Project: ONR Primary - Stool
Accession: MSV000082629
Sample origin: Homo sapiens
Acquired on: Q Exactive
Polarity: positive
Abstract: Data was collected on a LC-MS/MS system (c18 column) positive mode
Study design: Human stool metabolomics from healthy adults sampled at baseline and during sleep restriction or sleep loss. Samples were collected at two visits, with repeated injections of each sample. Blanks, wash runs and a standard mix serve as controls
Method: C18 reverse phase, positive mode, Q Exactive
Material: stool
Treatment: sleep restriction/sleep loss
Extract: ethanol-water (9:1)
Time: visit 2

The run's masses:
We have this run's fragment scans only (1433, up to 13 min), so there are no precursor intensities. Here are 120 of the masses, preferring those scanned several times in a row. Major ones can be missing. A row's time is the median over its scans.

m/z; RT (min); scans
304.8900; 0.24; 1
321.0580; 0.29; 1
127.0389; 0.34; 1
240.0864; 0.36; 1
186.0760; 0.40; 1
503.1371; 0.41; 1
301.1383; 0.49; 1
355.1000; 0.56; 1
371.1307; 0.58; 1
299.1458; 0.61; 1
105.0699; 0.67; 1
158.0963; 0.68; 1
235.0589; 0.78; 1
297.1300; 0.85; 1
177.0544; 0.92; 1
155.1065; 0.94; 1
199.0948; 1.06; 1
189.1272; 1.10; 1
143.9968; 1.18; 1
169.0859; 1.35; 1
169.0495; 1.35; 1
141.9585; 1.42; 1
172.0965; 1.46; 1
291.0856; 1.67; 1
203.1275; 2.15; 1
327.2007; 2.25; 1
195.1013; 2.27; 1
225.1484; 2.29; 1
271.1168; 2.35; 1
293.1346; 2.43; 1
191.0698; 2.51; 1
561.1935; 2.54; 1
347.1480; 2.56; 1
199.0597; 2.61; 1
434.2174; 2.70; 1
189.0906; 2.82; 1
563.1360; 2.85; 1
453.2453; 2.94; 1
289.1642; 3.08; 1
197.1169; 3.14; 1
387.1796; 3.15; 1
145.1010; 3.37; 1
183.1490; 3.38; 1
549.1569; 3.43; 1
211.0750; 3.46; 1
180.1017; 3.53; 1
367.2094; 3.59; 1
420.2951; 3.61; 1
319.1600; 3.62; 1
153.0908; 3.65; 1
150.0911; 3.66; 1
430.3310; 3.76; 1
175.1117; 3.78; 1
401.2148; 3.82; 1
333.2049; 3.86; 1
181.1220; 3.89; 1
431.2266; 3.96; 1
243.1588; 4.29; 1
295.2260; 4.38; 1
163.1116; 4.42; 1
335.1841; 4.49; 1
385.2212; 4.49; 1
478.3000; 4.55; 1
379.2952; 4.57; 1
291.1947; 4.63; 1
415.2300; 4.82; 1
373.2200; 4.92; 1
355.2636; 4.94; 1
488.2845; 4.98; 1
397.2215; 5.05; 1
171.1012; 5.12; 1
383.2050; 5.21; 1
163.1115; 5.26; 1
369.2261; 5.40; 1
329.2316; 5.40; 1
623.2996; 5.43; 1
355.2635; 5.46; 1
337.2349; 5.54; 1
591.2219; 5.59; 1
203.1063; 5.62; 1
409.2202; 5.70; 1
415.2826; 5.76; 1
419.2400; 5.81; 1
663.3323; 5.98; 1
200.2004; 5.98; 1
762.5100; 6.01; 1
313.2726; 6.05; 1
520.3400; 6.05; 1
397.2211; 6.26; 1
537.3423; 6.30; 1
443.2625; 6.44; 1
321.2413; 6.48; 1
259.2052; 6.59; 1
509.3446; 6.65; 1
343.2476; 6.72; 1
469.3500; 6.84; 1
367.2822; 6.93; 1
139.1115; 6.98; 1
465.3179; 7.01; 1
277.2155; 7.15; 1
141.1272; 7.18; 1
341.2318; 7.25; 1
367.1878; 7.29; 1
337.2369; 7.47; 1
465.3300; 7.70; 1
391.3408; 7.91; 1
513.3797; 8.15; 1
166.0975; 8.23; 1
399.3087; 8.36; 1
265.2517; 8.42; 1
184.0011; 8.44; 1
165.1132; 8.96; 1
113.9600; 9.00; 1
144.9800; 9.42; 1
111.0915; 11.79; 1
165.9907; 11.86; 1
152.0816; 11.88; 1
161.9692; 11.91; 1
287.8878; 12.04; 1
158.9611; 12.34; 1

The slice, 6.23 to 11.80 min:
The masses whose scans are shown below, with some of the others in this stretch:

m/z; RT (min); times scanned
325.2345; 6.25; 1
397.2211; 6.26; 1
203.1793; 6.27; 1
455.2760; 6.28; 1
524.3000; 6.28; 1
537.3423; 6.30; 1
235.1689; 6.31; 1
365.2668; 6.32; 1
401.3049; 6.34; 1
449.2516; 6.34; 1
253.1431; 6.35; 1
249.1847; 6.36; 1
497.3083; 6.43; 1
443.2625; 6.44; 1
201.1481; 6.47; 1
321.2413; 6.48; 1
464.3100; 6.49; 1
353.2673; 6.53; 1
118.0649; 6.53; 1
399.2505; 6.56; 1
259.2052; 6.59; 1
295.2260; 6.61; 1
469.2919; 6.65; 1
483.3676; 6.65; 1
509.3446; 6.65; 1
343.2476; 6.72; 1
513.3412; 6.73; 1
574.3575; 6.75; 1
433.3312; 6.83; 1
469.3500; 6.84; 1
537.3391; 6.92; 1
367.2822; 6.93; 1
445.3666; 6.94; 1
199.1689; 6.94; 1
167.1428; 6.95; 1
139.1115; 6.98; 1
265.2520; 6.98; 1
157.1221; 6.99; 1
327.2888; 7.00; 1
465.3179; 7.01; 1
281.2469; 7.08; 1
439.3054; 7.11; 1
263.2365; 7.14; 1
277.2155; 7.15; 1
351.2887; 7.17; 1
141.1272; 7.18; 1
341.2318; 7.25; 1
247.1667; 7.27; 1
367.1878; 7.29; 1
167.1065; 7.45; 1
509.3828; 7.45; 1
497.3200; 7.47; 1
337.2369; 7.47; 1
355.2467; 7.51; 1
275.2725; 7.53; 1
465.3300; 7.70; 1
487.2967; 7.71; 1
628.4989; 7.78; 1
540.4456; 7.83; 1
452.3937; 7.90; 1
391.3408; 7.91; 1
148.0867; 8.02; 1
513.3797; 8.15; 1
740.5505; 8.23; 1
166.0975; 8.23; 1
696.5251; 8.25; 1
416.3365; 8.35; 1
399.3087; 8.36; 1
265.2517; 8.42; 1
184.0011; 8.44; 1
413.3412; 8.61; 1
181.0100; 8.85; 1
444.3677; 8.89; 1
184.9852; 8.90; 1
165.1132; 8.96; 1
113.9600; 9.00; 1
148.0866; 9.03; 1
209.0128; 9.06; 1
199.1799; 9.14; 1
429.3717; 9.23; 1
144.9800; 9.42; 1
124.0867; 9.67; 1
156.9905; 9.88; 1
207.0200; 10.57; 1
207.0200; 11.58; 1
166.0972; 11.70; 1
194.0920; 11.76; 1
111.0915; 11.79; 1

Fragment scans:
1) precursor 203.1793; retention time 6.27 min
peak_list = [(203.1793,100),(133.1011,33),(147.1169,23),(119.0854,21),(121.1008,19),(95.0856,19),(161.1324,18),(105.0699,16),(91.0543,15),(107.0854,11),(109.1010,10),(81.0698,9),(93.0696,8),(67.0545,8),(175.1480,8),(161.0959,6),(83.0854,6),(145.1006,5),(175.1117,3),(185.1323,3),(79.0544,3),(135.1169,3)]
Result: Composition C15H23+; not identified further. (p = 1.00).
Peaks:
- 67.0545 = C5H7+
- 79.0544 = C6H7+
- 81.0698 = C6H9+
- 83.0854 = C6H11+
- 91.0543 = C7H7+
- 93.0696 = C7H9+
- 95.0856 = C7H11+
- 105.0699 = C8H9+ (loss of C7H14)
- 107.0854 = C8H11+ (loss of C7H12)
- 109.1010 = C8H13+ (loss of C7H10)
- 119.0854 = C9H11+ (loss of C6H12)
- 121.1008 = C9H13+ (loss of C6H10)
- 133.1011 = C10H13+ (loss of C5H10)
- 135.1169 = C10H15+ (loss of C5H8)
- 145.1006 = C11H13+ (loss of C4H10)
- 147.1169 = C11H15+ (loss of C4H8)
- 161.1324 = C12H17+ (loss of C3H6)
- 175.1480 = C13H19+ (loss of C2H4)
- 203.1793 = C15H23+ (precursor)

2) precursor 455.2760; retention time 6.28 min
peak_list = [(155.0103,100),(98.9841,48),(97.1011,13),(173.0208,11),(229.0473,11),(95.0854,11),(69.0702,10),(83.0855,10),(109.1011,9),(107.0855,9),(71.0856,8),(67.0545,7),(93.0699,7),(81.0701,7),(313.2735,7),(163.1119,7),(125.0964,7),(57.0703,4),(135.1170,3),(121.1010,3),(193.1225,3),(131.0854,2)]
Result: Ion C21H44O8P+, likely [M+H]+ of C21H43O8P; structure open. (p = 0.94). Likely class: Glycerophospholipids.
Peaks:
- 67.0545 = C5H7+
- 69.0702 = C5H9+
- 71.0856 = C5H11+
- 81.0701 = C6H9+
- 83.0855 = C6H11+
- 93.0699 = C7H9+
- 95.0854 = C7H11+
- 97.1011 = C7H13+
- 98.9841 = H4O4P+
- 107.0855 = C8H11+
- 109.1011 = C8H13+
- 125.0964 = C8H13O+
- 155.0103 = C3H8O5P+
- 163.1119 = C11H15O+
- 173.0208 = C3H10O6P+
- 229.0473 = C6H14O7P+
- 313.2735 = C19H37O3+

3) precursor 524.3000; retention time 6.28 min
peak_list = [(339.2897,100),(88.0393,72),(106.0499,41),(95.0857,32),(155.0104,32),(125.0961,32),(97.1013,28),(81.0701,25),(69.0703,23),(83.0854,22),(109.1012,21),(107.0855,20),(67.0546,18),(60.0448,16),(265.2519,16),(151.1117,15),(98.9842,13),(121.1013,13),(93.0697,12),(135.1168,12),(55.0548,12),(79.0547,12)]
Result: [M+H]+ of LPS 18:1, C24H46NO9P. (p = 0.92).
Peaks:
- 55.0548 = C4H7+
- 60.0448 = C2H6NO+
- 67.0546 = C5H7+
- 69.0703 = C5H9+
- 79.0547 = C6H7+
- 81.0701 = C6H9+
- 83.0854 = C6H11+
- 88.0393 = C3H6NO2+
- 93.0697 = C7H9+
- 95.0857 = C7H11+
- 97.1013 = C7H13+
- 98.9842 = H4O4P+
- 106.0499 = C3H8NO3+
- 107.0855 = C8H11+
- 109.1012 = C8H13+
- 121.1013 = C9H13+
- 125.0961 = C8H13O+
- 135.1168 = C10H15+
- 151.1117 = C10H15O+
- 155.0104 = C3H8O5P+
- 265.2519 = C18H33O+
- 339.2897 = C21H39O3+

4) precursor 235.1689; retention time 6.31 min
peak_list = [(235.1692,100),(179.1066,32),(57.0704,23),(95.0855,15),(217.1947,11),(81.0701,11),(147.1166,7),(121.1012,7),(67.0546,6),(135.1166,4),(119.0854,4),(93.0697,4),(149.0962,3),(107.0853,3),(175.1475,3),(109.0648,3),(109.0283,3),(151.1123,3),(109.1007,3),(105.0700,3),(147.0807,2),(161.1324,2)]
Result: Ion C15H23O2+, likely [M+H]+ of C15H22O2; structure open. (p = 0.96).
Peaks:
- 57.0704 = C4H9+
- 67.0546 = C5H7+
- 81.0701 = C6H9+
- 93.0697 = C7H9+
- 95.0855 = C7H11+
- 105.0700 = C8H9+
- 107.0853 = C8H11+
- 109.0283 = C6H5O2+
- 109.0648 = C7H9O+
- 109.1007 = C8H13+
- 119.0854 = C9H11+
- 121.1012 = C9H13+
- 135.1166 = C10H15+
- 147.0807 = C10H11O+ (loss of C5H12O)
- 147.1166 = C11H15+ (loss of C4H8O2)
- 149.0962 = C10H13O+ (loss of C5H10O)
- 151.1123 = C10H15O+ (loss of C5H8O)
- 161.1324 = C12H17+ (loss of C3H6O2)
- 175.1475 = C13H19+ (loss of C2H4O2)
- 179.1066 = C11H15O2+ (loss of C4H8)
- 235.1692 = C15H23O2+ (precursor)
Candidates for C15H22O2 [M+H]+, with the chance of each:
- 0.22 3,5-Ditert-butyl-4-hydroxybenzaldehyde, CC(C)(C)c1cc(C=O)cc(C(C)(C)C)c1O
- 0.13 3,5-Di-tert-butylsalicylaldehyde, CC(C)(C)c1cc(C=O)c(O)c(C(C)(C)C)c1
- 0.04 3,5-Di-tert-butylbenzoic acid, CC(C)(C)c1cc(C(=O)O)cc(C(C)(C)C)c1
- 0.61 not listed

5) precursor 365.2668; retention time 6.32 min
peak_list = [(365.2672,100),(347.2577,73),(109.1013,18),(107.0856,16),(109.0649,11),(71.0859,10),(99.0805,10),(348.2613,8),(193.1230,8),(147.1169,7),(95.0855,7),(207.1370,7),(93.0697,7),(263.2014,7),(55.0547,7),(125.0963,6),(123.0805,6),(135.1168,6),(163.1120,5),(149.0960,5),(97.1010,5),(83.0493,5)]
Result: Composition C22H37O4+; not identified further. (p = 0.97).
Peaks:
- 55.0547 = C4H7+
- 71.0859 = C5H11+
- 83.0493 = C5H7O+
- 93.0697 = C7H9+
- 95.0855 = C7H11+
- 97.1010 = C7H13+
- 99.0805 = C6H11O+
- 107.0856 = C8H11+
- 109.0649 = C7H9O+
- 109.1013 = C8H13+
- 123.0805 = C8H11O+
- 125.0963 = C8H13O+
- 135.1168 = C10H15+
- 147.1169 = C11H15+
- 149.0960 = C10H13O+
- 163.1120 = C11H15O+
- 193.1230 = C12H17O2+
- 207.1370 = C13H19O2+
- 263.2014 = C17H27O2+
- 347.2577 = C22H35O3+ (loss of H2O)
- 365.2672 = C22H37O4+ (precursor)

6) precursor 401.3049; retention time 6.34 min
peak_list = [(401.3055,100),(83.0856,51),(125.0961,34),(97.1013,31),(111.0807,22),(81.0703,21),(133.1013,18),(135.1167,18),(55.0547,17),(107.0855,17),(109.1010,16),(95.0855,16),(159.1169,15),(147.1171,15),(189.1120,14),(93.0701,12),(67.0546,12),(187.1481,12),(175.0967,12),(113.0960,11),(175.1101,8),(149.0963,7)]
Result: Ion formula probably C26H41O3+. (p = 0.88).
Peaks:
- 55.0547 = C4H7+
- 67.0546 = C5H7+
- 81.0703 = C6H9+
- 83.0856 = C6H11+
- 93.0701 = C7H9+
- 95.0855 = C7H11+
- 97.1013 = C7H13+
- 107.0855 = C8H11+
- 109.1010 = C8H13+
- 111.0807 = C7H11O+
- 113.0960 = C7H13O+
- 125.0961 = C8H13O+
- 133.1013 = C10H13+
- 135.1167 = C10H15+
- 147.1171 = C11H15+
- 149.0963 = C10H13O+
- 159.1169 = C12H15+
- 187.1481 = C14H19+
- 401.3055 = C26H41O3+ (precursor)

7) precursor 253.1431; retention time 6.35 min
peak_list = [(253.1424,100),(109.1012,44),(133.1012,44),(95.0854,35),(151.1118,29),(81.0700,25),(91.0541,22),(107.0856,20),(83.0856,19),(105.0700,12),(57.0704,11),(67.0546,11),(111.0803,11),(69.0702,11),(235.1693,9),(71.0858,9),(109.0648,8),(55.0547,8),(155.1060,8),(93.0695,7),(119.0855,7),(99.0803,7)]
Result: Composition C14H21O4+; not identified further. (p = 0.99).
Peaks:
- 55.0547 = C4H7+
- 57.0704 = C4H9+
- 67.0546 = C5H7+
- 69.0702 = C5H9+
- 71.0858 = C5H11+
- 81.0700 = C6H9+
- 83.0856 = C6H11+
- 91.0541 = C7H7+
- 93.0695 = C7H9+
- 95.0854 = C7H11+
- 99.0803 = C6H11O+
- 105.0700 = C8H9+
- 107.0856 = C8H11+
- 109.0648 = C7H9O+
- 109.1012 = C8H13+
- 111.0803 = C7H11O+
- 119.0855 = C9H11+
- 133.1012 = C10H13+
- 151.1118 = C10H15O+
- 155.1060 = C9H15O2+ (loss of C5H6O2)
- 253.1424 = C14H21O4+ (precursor)

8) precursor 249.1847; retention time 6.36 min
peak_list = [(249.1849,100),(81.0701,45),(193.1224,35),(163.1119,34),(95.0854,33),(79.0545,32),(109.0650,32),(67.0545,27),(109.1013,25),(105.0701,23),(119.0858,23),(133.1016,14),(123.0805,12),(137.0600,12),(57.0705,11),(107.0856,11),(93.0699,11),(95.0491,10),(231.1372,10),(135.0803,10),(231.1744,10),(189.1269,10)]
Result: Ion C16H25O2+, likely [M+H]+ of C16H24O2; structure open. (p = 0.81).
Peaks:
- 57.0705 = C4H9+
- 67.0545 = C5H7+
- 79.0545 = C6H7+
- 81.0701 = C6H9+
- 93.0699 = C7H9+
- 95.0491 = C6H7O+
- 95.0854 = C7H11+
- 105.0701 = C8H9+
- 107.0856 = C8H11+
- 109.0650 = C7H9O+
- 109.1013 = C8H13+
- 119.0858 = C9H11+
- 123.0805 = C8H11O+
- 133.1016 = C10H13+
- 135.0803 = C9H11O+
- 137.0600 = C8H9O2+
- 163.1119 = C11H15O+ (loss of C5H10O)
- 189.1269 = C13H17O+ (loss of C3H8O)
- 193.1224 = C12H17O2+ (loss of C4H8)
- 231.1744 = C16H23O+ (loss of H2O)
- 249.1849 = C16H25O2+ (precursor)
Candidates for C16H24O2 [M+H]+, with the chance of each:
- 0.21 3',5'-Bis(tert-butyl)-4'-hydroxyacetophenone, CC(=O)c1cc(C(C)(C)C)c(O)c(C(C)(C)C)c1
- 0.05 1-(3,5-ditert-butyl-2-hydroxyphenyl)ethanone, CC(=O)c1cc(C(C)(C)C)cc(C(C)(C)C)c1O
- 0.74 not listed

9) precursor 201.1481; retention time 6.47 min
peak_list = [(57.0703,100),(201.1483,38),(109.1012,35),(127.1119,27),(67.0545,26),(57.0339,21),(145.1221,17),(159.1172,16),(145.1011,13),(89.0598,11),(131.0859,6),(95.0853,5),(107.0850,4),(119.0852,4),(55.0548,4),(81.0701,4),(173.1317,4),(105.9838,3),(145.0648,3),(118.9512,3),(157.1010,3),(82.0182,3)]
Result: Composition C11H21O3+; not identified further. (p = 1.00).
Peaks:
- 57.0339 = C3H5O+
- 57.0703 = C4H9+
- 67.0545 = C5H7+
- 95.0853 = C7H11+
- 109.1012 = C8H13+ (loss of C3H8O3)
- 127.1119 = C8H15O+ (loss of C3H6O2)
- 131.0859 = C10H11+
- 145.1221 = C8H17O2+ (loss of C3H4O)
- 201.1483 = C11H21O3+ (precursor)

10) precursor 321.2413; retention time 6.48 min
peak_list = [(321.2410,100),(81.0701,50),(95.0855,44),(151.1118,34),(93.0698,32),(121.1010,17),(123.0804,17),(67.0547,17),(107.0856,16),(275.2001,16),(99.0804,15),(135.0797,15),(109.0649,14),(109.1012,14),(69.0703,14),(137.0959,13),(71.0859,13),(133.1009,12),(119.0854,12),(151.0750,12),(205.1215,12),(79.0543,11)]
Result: Composition C20H33O3+; not identified further. (p = 1.00).
Peaks:
- 67.0547 = C5H7+
- 69.0703 = C5H9+
- 71.0859 = C5H11+
- 79.0543 = C6H7+
- 81.0701 = C6H9+
- 93.0698 = C7H9+
- 95.0855 = C7H11+
- 99.0804 = C6H11O+
- 107.0856 = C8H11+
- 109.0649 = C7H9O+
- 109.1012 = C8H13+
- 119.0854 = C9H11+
- 121.1010 = C9H13+
- 123.0804 = C8H11O+
- 133.1009 = C10H13+
- 135.0797 = C9H11O+
- 137.0959 = C9H13O+
- 151.0750 = C9H11O2+
- 151.1118 = C10H15O+
- 205.1215 = C13H17O2+
- 275.2001 = C18H27O2+ (loss of C2H6O)
- 321.2410 = C20H33O3+ (precursor)

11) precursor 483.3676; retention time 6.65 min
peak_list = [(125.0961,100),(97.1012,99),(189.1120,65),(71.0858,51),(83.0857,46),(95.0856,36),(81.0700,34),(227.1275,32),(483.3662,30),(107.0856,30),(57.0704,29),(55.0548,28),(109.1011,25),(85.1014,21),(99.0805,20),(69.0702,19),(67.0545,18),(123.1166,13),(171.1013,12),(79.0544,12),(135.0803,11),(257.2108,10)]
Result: Formula only (level 4): C28H50O6, [M+H]+.
Peaks:
- 55.0548 = C4H7+
- 57.0704 = C4H9+
- 67.0545 = C5H7+
- 69.0702 = C5H9+
- 71.0858 = C5H11+
- 79.0544 = C6H7+
- 81.0700 = C6H9+
- 83.0857 = C6H11+
- 85.1014 = C6H13+
- 95.0856 = C7H11+
- 97.1012 = C7H13+
- 99.0805 = C6H11O+
- 107.0856 = C8H11+
- 109.1011 = C8H13+
- 123.1166 = C9H15+
- 125.0961 = C8H13O+
- 135.0803 = C9H11O+
- 171.1013 = C9H15O3+
- 189.1120 = C9H17O4+
- 227.1275 = C12H19O4+
- 257.2108 = C15H29O3+
- 483.3662 = C28H51O6+ (precursor)

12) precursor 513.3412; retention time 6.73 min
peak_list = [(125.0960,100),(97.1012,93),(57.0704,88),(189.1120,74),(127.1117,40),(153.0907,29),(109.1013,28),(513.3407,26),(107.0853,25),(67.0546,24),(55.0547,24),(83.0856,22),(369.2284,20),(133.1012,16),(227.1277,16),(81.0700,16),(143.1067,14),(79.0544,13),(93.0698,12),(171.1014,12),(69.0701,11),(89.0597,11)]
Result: Composition C28H49O8+; not identified further. This ion alone may not settle the call. (p = 0.97).
Peaks:
- 55.0547 = C4H7+
- 57.0704 = C4H9+
- 67.0546 = C5H7+
- 69.0701 = C5H9+
- 79.0544 = C6H7+
- 81.0700 = C6H9+
- 83.0856 = C6H11+
- 93.0698 = C7H9+
- 97.1012 = C7H13+
- 107.0853 = C8H11+
- 109.1013 = C8H13+
- 125.0960 = C8H13O+
- 127.1117 = C8H15O+
- 133.1012 = C10H13+
- 143.1067 = C8H15O2+
- 153.0907 = C9H13O2+
- 171.1014 = C9H15O3+
- 189.1120 = C9H17O4+
- 227.1277 = C12H19O4+
- 369.2284 = C20H33O6+
- 513.3407 = C28H49O8+ (precursor)

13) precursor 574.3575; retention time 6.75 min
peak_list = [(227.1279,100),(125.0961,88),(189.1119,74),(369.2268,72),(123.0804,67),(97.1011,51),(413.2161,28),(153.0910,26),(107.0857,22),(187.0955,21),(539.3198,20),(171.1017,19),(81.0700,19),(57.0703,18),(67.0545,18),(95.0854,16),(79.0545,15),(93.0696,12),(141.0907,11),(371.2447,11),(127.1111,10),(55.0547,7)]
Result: Composition C29H52NO10+; not identified further. (p = 0.99).
Peaks:
- 55.0547 = C4H7+
- 57.0703 = C4H9+
- 67.0545 = C5H7+
- 79.0545 = C6H7+
- 81.0700 = C6H9+
- 93.0696 = C7H9+
- 95.0854 = C7H11+
- 97.1011 = C7H13+
- 107.0857 = C8H11+
- 123.0804 = C8H11O+
- 125.0961 = C8H13O+
- 127.1111 = C8H15O+
- 141.0907 = C8H13O2+
- 153.0910 = C9H13O2+
- 171.1017 = C9H15O3+
- 187.0955 = C9H15O4+
- 189.1119 = C9H17O4+
- 227.1279 = C12H19O4+
- 369.2268 = C20H33O6+
- 413.2161 = C21H33O8+
- 539.3198 = C29H47O9+ (loss of H2O + NH3)

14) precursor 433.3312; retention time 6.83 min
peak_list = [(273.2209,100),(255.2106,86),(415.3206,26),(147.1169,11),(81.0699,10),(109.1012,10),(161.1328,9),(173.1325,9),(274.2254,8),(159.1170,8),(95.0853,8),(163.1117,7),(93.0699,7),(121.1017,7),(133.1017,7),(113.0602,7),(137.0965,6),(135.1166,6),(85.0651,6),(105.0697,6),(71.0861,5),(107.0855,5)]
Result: Composition C27H45O4+; not identified further. (p = 1.00).
Peaks:
- 71.0861 = C5H11+
- 81.0699 = C6H9+
- 85.0651 = C5H9O+
- 93.0699 = C7H9+
- 95.0853 = C7H11+
- 105.0697 = C8H9+
- 107.0855 = C8H11+
- 109.1012 = C8H13+
- 113.0602 = C6H9O2+
- 121.1017 = C9H13+
- 133.1017 = C10H13+
- 135.1166 = C10H15+
- 137.0965 = C9H13O+
- 147.1169 = C11H15+
- 159.1170 = C12H15+
- 161.1328 = C12H17+
- 163.1117 = C11H15O+
- 173.1325 = C13H17+
- 255.2106 = C19H27+
- 273.2209 = C19H29O+
- 415.3206 = C27H43O3+ (loss of H2O)

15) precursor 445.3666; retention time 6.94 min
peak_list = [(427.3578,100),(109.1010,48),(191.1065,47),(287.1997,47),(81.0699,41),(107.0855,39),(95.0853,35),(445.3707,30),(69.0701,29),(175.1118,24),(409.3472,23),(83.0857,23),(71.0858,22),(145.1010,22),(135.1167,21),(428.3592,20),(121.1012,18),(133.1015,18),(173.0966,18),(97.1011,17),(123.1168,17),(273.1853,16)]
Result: Ion C29H49O3+, likely [M+H]+ of C29H48O3; structure open. (p = 0.94). Likely class: Steroids and steroid derivatives.
Peaks:
- 69.0701 = C5H9+
- 71.0858 = C5H11+
- 81.0699 = C6H9+
- 83.0857 = C6H11+
- 95.0853 = C7H11+
- 97.1011 = C7H13+
- 107.0855 = C8H11+
- 109.1010 = C8H13+
- 121.1012 = C9H13+
- 123.1168 = C9H15+
- 133.1015 = C10H13+
- 135.1167 = C10H15+
- 145.1010 = C11H13+
- 173.0966 = C12H13O+
- 175.1118 = C12H15O+
- 191.1065 = C12H15O2+
- 273.1853 = C18H25O2+
- 287.1997 = C19H27O2+
- 409.3472 = C29H45O+ (loss of 2 H2O)
- 427.3578 = C29H47O2+ (loss of H2O)
- 445.3707 = C29H49O3+ (precursor)

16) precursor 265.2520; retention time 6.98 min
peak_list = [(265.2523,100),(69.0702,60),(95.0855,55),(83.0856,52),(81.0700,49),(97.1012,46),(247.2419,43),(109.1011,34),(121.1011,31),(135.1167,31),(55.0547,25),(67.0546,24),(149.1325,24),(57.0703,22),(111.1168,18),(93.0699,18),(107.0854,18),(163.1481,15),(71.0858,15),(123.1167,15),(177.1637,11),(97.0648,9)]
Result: Composition C18H33O+; not identified further. (p = 1.00). Likely class: Fatty Acyls.
Peaks:
- 55.0547 = C4H7+
- 57.0703 = C4H9+
- 67.0546 = C5H7+
- 69.0702 = C5H9+
- 71.0858 = C5H11+
- 81.0700 = C6H9+
- 83.0856 = C6H11+
- 93.0699 = C7H9+
- 95.0855 = C7H11+
- 97.0648 = C6H9O+
- 97.1012 = C7H13+
- 107.0854 = C8H11+
- 109.1011 = C8H13+
- 111.1168 = C8H15+
- 121.1011 = C9H13+
- 123.1167 = C9H15+
- 135.1167 = C10H15+
- 149.1325 = C11H17+
- 163.1481 = C12H19+
- 177.1637 = C13H21+ (loss of C5H12O)
- 247.2419 = C18H31+ (loss of H2O)
- 265.2523 = C18H33O+ (precursor)

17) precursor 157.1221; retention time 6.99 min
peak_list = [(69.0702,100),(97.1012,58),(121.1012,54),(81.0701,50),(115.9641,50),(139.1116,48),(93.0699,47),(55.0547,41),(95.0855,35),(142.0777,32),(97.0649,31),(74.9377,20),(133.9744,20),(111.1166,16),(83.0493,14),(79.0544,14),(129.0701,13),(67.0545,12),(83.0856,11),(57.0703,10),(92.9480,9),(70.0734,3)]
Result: Ion C9H17O2+, likely [M+H]+ of C9H16O2; structure open. (p = 0.90). Likely class: Lactones.
Peaks:
- 55.0547 = C4H7+
- 57.0703 = C4H9+
- 67.0545 = C5H7+ (loss of C4H10O2)
- 69.0702 = C5H9+ (loss of C4H8O2)
- 79.0544 = C6H7+
- 81.0701 = C6H9+ (loss of C3H8O2)
- 83.0493 = C5H7O+ (loss of C4H10O)
- 83.0856 = C6H11+ (loss of C3H6O2)
- 93.0699 = C7H9+
- 95.0855 = C7H11+ (loss of C2H6O2)
- 97.0649 = C6H9O+ (loss of C3H8O)
- 97.1012 = C7H13+ (loss of C2H4O2)
- 111.1166 = C8H15+ (loss of CH2O2)
- 121.1012 = C9H13+ (loss of 2 H2O)
- 139.1116 = C9H15O+ (loss of H2O)
Candidates for C9H16O2 [M+H]+, with the chance of each:
- 0.23 Delta-nonalactone, CCCCC1CCCC(=O)O1
- 0.14 -Nonanolactone, CCCCCC1CCC(=O)O1
- 0.05 3-Methyl-4-octanolide, CCCCC1OC(=O)CC1C
- 0.03 4-Hydroxynonenal, CCCCCC(O)C=CC=O
- 0.55 not listed

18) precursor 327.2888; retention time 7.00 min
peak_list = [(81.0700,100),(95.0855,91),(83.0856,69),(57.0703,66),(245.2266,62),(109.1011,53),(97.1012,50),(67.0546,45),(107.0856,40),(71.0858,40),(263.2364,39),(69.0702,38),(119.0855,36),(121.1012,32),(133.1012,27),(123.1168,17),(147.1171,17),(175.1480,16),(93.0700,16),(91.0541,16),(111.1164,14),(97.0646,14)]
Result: Composition C20H39O3+; not identified further. (p = 0.99).
Peaks:
- 57.0703 = C4H9+
- 67.0546 = C5H7+
- 69.0702 = C5H9+
- 71.0858 = C5H11+
- 81.0700 = C6H9+
- 83.0856 = C6H11+
- 91.0541 = C7H7+
- 93.0700 = C7H9+
- 95.0855 = C7H11+
- 97.0646 = C6H9O+
- 97.1012 = C7H13+
- 107.0856 = C8H11+
- 109.1011 = C8H13+
- 111.1164 = C8H15+
- 119.0855 = C9H11+
- 121.1012 = C9H13+
- 123.1168 = C9H15+
- 133.1012 = C10H13+
- 147.1171 = C11H15+
- 175.1480 = C13H19+
- 245.2266 = C18H29+
- 263.2364 = C18H31O+

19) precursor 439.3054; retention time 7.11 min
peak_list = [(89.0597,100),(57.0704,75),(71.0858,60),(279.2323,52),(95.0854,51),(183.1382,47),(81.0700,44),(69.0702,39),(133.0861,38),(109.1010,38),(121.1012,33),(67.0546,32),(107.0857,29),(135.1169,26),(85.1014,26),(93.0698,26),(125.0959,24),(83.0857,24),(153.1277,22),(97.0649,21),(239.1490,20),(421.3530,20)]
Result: Ion formula probably C25H43O6+. (p = 0.78).
Peaks:
- 57.0704 = C4H9+
- 67.0546 = C5H7+
- 69.0702 = C5H9+
- 71.0858 = C5H11+
- 81.0700 = C6H9+
- 83.0857 = C6H11+
- 85.1014 = C6H13+
- 93.0698 = C7H9+
- 95.0854 = C7H11+
- 97.0649 = C6H9O+
- 107.0857 = C8H11+
- 109.1010 = C8H13+
- 121.1012 = C9H13+
- 125.0959 = C8H13O+
- 135.1169 = C10H15+
- 153.1277 = C10H17O+
- 183.1382 = C11H19O2+
- 239.1490 = C10H23O6+
- 279.2323 = C18H31O2+

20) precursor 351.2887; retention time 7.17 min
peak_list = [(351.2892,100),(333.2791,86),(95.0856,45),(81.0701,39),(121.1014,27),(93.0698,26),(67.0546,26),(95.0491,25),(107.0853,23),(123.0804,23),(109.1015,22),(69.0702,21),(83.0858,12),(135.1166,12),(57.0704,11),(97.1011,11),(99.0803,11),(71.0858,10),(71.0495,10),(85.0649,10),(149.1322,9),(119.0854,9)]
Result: Composition C22H39O3+; not identified further. (p = 1.00).
Peaks:
- 57.0704 = C4H9+
- 67.0546 = C5H7+
- 69.0702 = C5H9+
- 71.0495 = C4H7O+
- 71.0858 = C5H11+
- 81.0701 = C6H9+
- 83.0858 = C6H11+
- 85.0649 = C5H9O+
- 93.0698 = C7H9+
- 95.0491 = C6H7O+
- 95.0856 = C7H11+
- 97.1011 = C7H13+
- 99.0803 = C6H11O+
- 107.0853 = C8H11+
- 109.1015 = C8H13+
- 119.0854 = C9H11+
- 121.1014 = C9H13+
- 123.0804 = C8H11O+
- 135.1166 = C10H15+
- 149.1322 = C11H17+
- 333.2791 = C22H37O2+ (loss of H2O)
- 351.2892 = C22H39O3+ (precursor)

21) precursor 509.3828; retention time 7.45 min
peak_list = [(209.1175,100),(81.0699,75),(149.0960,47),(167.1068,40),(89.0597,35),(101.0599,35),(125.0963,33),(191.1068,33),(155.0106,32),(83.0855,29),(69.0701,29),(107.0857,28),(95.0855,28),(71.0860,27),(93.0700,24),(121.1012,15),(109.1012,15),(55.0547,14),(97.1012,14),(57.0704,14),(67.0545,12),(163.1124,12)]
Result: Ion C30H53O6+, likely [M+H]+ of C30H52O6; structure open. (p = 0.82).
Peaks:
- 55.0547 = C4H7+
- 57.0704 = C4H9+
- 67.0545 = C5H7+
- 69.0701 = C5H9+
- 71.0860 = C5H11+
- 81.0699 = C6H9+
- 83.0855 = C6H11+
- 93.0700 = C7H9+
- 95.0855 = C7H11+
- 97.1012 = C7H13+
- 101.0599 = C5H9O2+
- 107.0857 = C8H11+
- 109.1012 = C8H13+
- 121.1012 = C9H13+
- 125.0963 = C8H13O+
- 149.0960 = C10H13O+
- 163.1124 = C11H15O+
- 167.1068 = C10H15O2+
- 191.1068 = C12H15O2+
- 209.1175 = C12H17O3+

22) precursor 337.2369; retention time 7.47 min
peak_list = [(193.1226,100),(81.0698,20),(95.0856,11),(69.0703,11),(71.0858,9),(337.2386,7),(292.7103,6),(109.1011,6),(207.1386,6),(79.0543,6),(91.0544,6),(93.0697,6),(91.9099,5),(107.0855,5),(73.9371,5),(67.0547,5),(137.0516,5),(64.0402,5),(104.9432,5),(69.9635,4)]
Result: Ion formula probably C20H33O4+. (p = 0.54).
Peaks:
- 67.0547 = C5H7+
- 69.0703 = C5H9+
- 71.0858 = C5H11+
- 79.0543 = C6H7+
- 81.0698 = C6H9+
- 91.0544 = C7H7+
- 93.0697 = C7H9+
- 95.0856 = C7H11+
- 107.0855 = C8H11+
- 109.1011 = C8H13+
- 193.1226 = C12H17O2+
- 207.1386 = C13H19O2+
- 337.2386 = C20H33O4+ (precursor)

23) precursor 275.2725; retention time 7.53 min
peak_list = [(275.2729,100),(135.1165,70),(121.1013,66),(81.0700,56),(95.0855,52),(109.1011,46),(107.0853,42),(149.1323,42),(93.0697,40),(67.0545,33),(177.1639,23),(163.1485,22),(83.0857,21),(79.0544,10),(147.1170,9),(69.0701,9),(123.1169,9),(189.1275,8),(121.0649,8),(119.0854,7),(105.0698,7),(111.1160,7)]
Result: Composition C20H35+; not identified further. (p = 1.00).
Peaks:
- 67.0545 = C5H7+
- 69.0701 = C5H9+
- 79.0544 = C6H7+
- 81.0700 = C6H9+
- 83.0857 = C6H11+
- 93.0697 = C7H9+
- 95.0855 = C7H11+
- 105.0698 = C8H9+
- 107.0853 = C8H11+
- 109.1011 = C8H13+
- 111.1160 = C8H15+
- 119.0854 = C9H11+
- 121.1013 = C9H13+
- 123.1169 = C9H15+
- 135.1165 = C10H15+
- 147.1170 = C11H15+
- 149.1323 = C11H17+
- 163.1485 = C12H19+
- 177.1639 = C13H21+ (loss of C7H14)
- 275.2729 = C20H35+ (precursor)

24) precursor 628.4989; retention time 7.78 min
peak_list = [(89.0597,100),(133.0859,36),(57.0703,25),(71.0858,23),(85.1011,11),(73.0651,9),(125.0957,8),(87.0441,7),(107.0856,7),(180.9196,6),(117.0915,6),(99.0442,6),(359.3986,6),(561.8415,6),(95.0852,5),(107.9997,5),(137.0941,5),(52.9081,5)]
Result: Ion C32H70NO10+, likely [M+NH4]+ of C32H66O10; structure open. (p = 0.93). Likely class: Organooxygen compounds.
Peaks:
- 57.0703 = C4H9+
- 71.0858 = C5H11+
- 73.0651 = C4H9O+
- 85.1011 = C6H13+
- 87.0441 = C4H7O2+
- 89.0597 = C4H9O2+
- 95.0852 = C7H11+
- 99.0442 = C5H7O2+
- 107.0856 = C8H11+
- 117.0915 = C6H13O2+
- 125.0957 = C8H13O+
- 133.0859 = C6H13O3+
Candidates for C32H66O10 [M+NH4]+, with the chance of each:
- 0.50 CCCCCCCCCCCCCCOCCOCCOCCOCCOCCOCCOCCOCCOCCO
- 0.50 not listed

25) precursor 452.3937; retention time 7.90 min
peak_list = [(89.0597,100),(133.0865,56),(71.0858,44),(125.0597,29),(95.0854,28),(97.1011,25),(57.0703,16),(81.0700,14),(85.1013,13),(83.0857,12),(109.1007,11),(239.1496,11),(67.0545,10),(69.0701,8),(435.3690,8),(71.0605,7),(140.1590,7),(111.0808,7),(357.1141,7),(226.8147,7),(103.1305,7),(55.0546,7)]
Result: Ion C24H54NO6+, likely [M+NH4]+ of C24H50O6; structure open. (p = 0.91). Likely class: Organooxygen compounds.
Peaks:
- 55.0546 = C4H7+
- 57.0703 = C4H9+
- 67.0545 = C5H7+
- 69.0701 = C5H9+
- 71.0858 = C5H11+
- 81.0700 = C6H9+
- 83.0857 = C6H11+
- 85.1013 = C6H13+
- 95.0854 = C7H11+
- 97.1011 = C7H13+
- 109.1007 = C8H13+
- 111.0808 = C7H11O+
- 125.0597 = C7H9O2+
- 239.1496 = C10H23O6+
- 435.3690 = C24H51O6+ (loss of NH3)
Candidates for C24H50O6 [M+NH4]+, with the chance of each:
- 0.54 CCCCCCCCCCCCCCOCCOCCOCCOCCOCCO
- 0.46 not listed

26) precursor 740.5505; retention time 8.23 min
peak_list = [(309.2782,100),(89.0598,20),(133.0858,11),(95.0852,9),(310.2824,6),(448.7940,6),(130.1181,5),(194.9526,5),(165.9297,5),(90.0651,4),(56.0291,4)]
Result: Ion C38H78NO12+, likely [M+NH4]+ of C38H74O12; structure open. (p = 0.97). Likely class: Fatty Acyls.
Peaks:
- 89.0598 = C4H9O2+
- 95.0852 = C7H11+
- 133.0858 = C6H13O3+
- 309.2782 = C20H37O2+
Candidates for C38H74O12 [M+NH4]+, with the chance of each:
- 0.22 CCCCCCCCC=CCCCCCCCC(=O)OCCOCCOCCOCCOCCOCCOCCOCCOCCOCCO (in silico)
- 0.78 not listed

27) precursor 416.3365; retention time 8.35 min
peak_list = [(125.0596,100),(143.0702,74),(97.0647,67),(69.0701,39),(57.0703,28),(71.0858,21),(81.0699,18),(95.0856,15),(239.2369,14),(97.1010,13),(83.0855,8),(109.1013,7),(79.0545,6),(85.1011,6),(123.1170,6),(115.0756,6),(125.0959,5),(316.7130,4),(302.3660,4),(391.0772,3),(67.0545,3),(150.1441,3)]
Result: Ion C23H46NO5+, likely [M+NH4]+ of C23H42O5; structure open. (p = 0.97).
Peaks:
- 57.0703 = C4H9+
- 69.0701 = C5H9+
- 71.0858 = C5H11+
- 79.0545 = C6H7+
- 81.0699 = C6H9+
- 83.0855 = C6H11+
- 85.1011 = C6H13+
- 95.0856 = C7H11+
- 97.0647 = C6H9O+
- 97.1010 = C7H13+
- 109.1013 = C8H13+
- 115.0756 = C6H11O2+
- 123.1170 = C9H15+
- 125.0596 = C7H9O2+
- 125.0959 = C8H13O+
- 143.0702 = C7H11O3+
- 239.2369 = C16H31O+

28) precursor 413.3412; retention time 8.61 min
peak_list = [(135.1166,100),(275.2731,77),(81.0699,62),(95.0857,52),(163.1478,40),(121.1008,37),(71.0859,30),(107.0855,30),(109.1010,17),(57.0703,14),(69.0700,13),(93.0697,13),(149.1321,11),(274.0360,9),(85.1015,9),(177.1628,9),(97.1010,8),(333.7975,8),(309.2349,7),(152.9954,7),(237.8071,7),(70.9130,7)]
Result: Composition C28H45O2+; not identified further. (p = 0.96).
Peaks:
- 57.0703 = C4H9+
- 69.0700 = C5H9+
- 71.0859 = C5H11+
- 81.0699 = C6H9+
- 85.1015 = C6H13+
- 93.0697 = C7H9+
- 95.0857 = C7H11+
- 97.1010 = C7H13+
- 107.0855 = C8H11+
- 109.1010 = C8H13+
- 121.1008 = C9H13+
- 135.1166 = C10H15+
- 149.1321 = C11H17+
- 163.1478 = C12H19+
- 177.1628 = C13H21+
- 275.2731 = C20H35+

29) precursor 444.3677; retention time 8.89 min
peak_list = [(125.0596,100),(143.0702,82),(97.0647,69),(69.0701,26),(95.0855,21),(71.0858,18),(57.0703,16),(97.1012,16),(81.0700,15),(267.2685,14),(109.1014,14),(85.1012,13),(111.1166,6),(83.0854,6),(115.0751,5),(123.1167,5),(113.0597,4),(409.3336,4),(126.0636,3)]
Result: Composition C25H50NO5+; not identified further. (p = 1.00). Likely class: Fatty Acyls.
Peaks:
- 57.0703 = C4H9+
- 69.0701 = C5H9+
- 71.0858 = C5H11+
- 81.0700 = C6H9+
- 83.0854 = C6H11+
- 85.1012 = C6H13+
- 95.0855 = C7H11+
- 97.0647 = C6H9O+
- 97.1012 = C7H13+
- 109.1014 = C8H13+
- 111.1166 = C8H15+
- 113.0597 = C6H9O2+
- 115.0751 = C6H11O2+
- 123.1167 = C9H15+
- 125.0596 = C7H9O2+
- 143.0702 = C7H11O3+
- 267.2685 = C18H35O+

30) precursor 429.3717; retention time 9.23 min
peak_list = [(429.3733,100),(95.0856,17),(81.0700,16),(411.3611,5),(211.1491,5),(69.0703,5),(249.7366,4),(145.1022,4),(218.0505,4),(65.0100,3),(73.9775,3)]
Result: Composition C29H49O2+; not identified further. (p = 0.99).
Peaks:
- 69.0703 = C5H9+
- 81.0700 = C6H9+
- 95.0856 = C7H11+
- 411.3611 = C29H47O+ (loss of H2O)
- 429.3733 = C29H49O2+ (precursor)

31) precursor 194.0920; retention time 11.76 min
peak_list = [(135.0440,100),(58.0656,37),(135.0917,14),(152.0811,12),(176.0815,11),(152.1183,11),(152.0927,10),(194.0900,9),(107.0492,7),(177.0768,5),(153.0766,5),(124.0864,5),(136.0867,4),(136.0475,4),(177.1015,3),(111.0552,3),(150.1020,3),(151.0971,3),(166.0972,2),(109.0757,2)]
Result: Composition C9H12N3O2+; not identified further. (p = 0.92).
Peaks:
- 58.0656 = C3H8N+
- 107.0492 = C7H7O+ (loss of C2H5N3O)
- 124.0864 = C6H10N3+ (loss of C3H2O2)
- 135.0440 = C8H7O2+ (loss of CH5N3)
- 135.0917 = C8H11N2+ (loss of CHNO2)
- 136.0867 = C7H10N3+ (loss of C2H2O2)
- 152.0811 = C7H10N3O+ (loss of C2H2O)
- 176.0815 = C9H10N3O+ (loss of H2O)

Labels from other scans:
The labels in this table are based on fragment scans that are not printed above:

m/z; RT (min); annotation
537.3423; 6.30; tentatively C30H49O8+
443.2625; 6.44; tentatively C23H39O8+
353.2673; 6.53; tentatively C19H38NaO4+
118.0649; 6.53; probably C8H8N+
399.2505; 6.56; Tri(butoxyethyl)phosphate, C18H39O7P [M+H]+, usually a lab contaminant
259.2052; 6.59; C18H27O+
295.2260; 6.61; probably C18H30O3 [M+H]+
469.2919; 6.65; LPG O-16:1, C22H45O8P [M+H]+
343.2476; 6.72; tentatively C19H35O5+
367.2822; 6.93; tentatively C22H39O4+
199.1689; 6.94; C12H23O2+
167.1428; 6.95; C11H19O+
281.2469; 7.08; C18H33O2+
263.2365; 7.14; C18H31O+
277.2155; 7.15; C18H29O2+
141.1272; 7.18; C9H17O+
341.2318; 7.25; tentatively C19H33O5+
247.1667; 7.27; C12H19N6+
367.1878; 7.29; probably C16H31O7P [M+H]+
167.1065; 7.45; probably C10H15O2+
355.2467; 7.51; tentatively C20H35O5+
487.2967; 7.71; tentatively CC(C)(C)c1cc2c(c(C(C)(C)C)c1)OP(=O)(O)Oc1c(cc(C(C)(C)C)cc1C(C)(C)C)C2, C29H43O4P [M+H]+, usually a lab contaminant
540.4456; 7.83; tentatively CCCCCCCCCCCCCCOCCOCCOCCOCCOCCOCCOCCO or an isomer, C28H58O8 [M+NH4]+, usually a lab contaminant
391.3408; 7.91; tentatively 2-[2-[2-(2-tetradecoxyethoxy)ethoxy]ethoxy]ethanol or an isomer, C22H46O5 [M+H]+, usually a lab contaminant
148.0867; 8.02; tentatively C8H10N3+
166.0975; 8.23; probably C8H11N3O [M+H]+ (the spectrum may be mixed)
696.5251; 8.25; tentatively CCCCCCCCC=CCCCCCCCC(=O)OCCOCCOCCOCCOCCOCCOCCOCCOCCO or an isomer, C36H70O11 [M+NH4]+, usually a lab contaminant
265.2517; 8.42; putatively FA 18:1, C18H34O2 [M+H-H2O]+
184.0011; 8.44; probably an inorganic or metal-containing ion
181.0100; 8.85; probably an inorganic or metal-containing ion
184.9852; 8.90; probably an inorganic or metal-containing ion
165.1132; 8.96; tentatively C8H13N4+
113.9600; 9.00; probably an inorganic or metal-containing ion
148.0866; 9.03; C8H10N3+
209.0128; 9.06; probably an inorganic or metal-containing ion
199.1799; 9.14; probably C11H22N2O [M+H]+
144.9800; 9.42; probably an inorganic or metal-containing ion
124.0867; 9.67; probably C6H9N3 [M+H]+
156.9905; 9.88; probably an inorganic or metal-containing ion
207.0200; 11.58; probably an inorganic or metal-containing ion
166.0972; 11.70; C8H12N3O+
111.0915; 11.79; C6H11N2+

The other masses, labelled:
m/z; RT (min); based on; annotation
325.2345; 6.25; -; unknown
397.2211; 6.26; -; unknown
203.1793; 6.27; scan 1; C15H23+
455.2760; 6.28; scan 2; probably C21H43O8P [M+H]+
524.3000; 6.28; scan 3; LPS 18:1, C24H46NO9P [M+H]+
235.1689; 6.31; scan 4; probably C15H22O2 [M+H]+
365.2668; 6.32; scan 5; C22H37O4+
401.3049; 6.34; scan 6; tentatively C26H41O3+
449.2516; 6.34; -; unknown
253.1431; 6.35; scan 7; C14H21O4+
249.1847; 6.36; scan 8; probably C16H24O2 [M+H]+
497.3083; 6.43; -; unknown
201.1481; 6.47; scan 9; C11H21O3+
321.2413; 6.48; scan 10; C20H33O3+
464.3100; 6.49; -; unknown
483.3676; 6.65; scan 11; probably C28H50O6 [M+H]+
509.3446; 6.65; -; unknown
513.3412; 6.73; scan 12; probably C28H49O8+
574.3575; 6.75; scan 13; C29H52NO10+
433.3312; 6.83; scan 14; C27H45O4+
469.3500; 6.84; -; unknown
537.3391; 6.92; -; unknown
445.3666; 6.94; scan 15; probably C29H48O3 [M+H]+
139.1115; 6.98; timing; probably [M+H-H2O]+ of the molecule that gives 157.1221 (C9H16O2)
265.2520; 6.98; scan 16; C18H33O+
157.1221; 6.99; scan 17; probably C9H16O2 [M+H]+
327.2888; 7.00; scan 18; C20H39O3+
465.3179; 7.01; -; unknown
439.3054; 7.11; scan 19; tentatively C25H43O6+
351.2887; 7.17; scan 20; C22H39O3+
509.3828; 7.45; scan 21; probably C30H52O6 [M+H]+
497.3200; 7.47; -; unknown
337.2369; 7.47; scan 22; tentatively C20H33O4+
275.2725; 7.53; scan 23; C20H35+
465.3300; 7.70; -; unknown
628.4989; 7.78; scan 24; probably C32H66O10 [M+NH4]+
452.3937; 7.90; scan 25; probably C24H50O6 [M+NH4]+
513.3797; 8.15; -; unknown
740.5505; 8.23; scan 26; probably C38H74O12 [M+NH4]+
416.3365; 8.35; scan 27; probably C23H42O5 [M+NH4]+
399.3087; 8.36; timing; probably [M+H]+ of the molecule that gives 416.3365 (C23H42O5)
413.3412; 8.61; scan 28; C28H45O2+
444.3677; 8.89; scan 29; C25H50NO5+
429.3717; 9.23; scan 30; C29H49O2+
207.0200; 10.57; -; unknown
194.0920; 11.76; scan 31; C9H12N3O2+

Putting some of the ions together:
- At 6.99 min, 2 masses probably come from one molecule, C9H16O2: 157.1221 [M+H]+ and 139.1115 [M+H-H2O]+.
- At 8.35 min, 2 masses probably come from one molecule, C23H42O5: 416.3365 [M+NH4]+ and 399.3087 [M+H]+.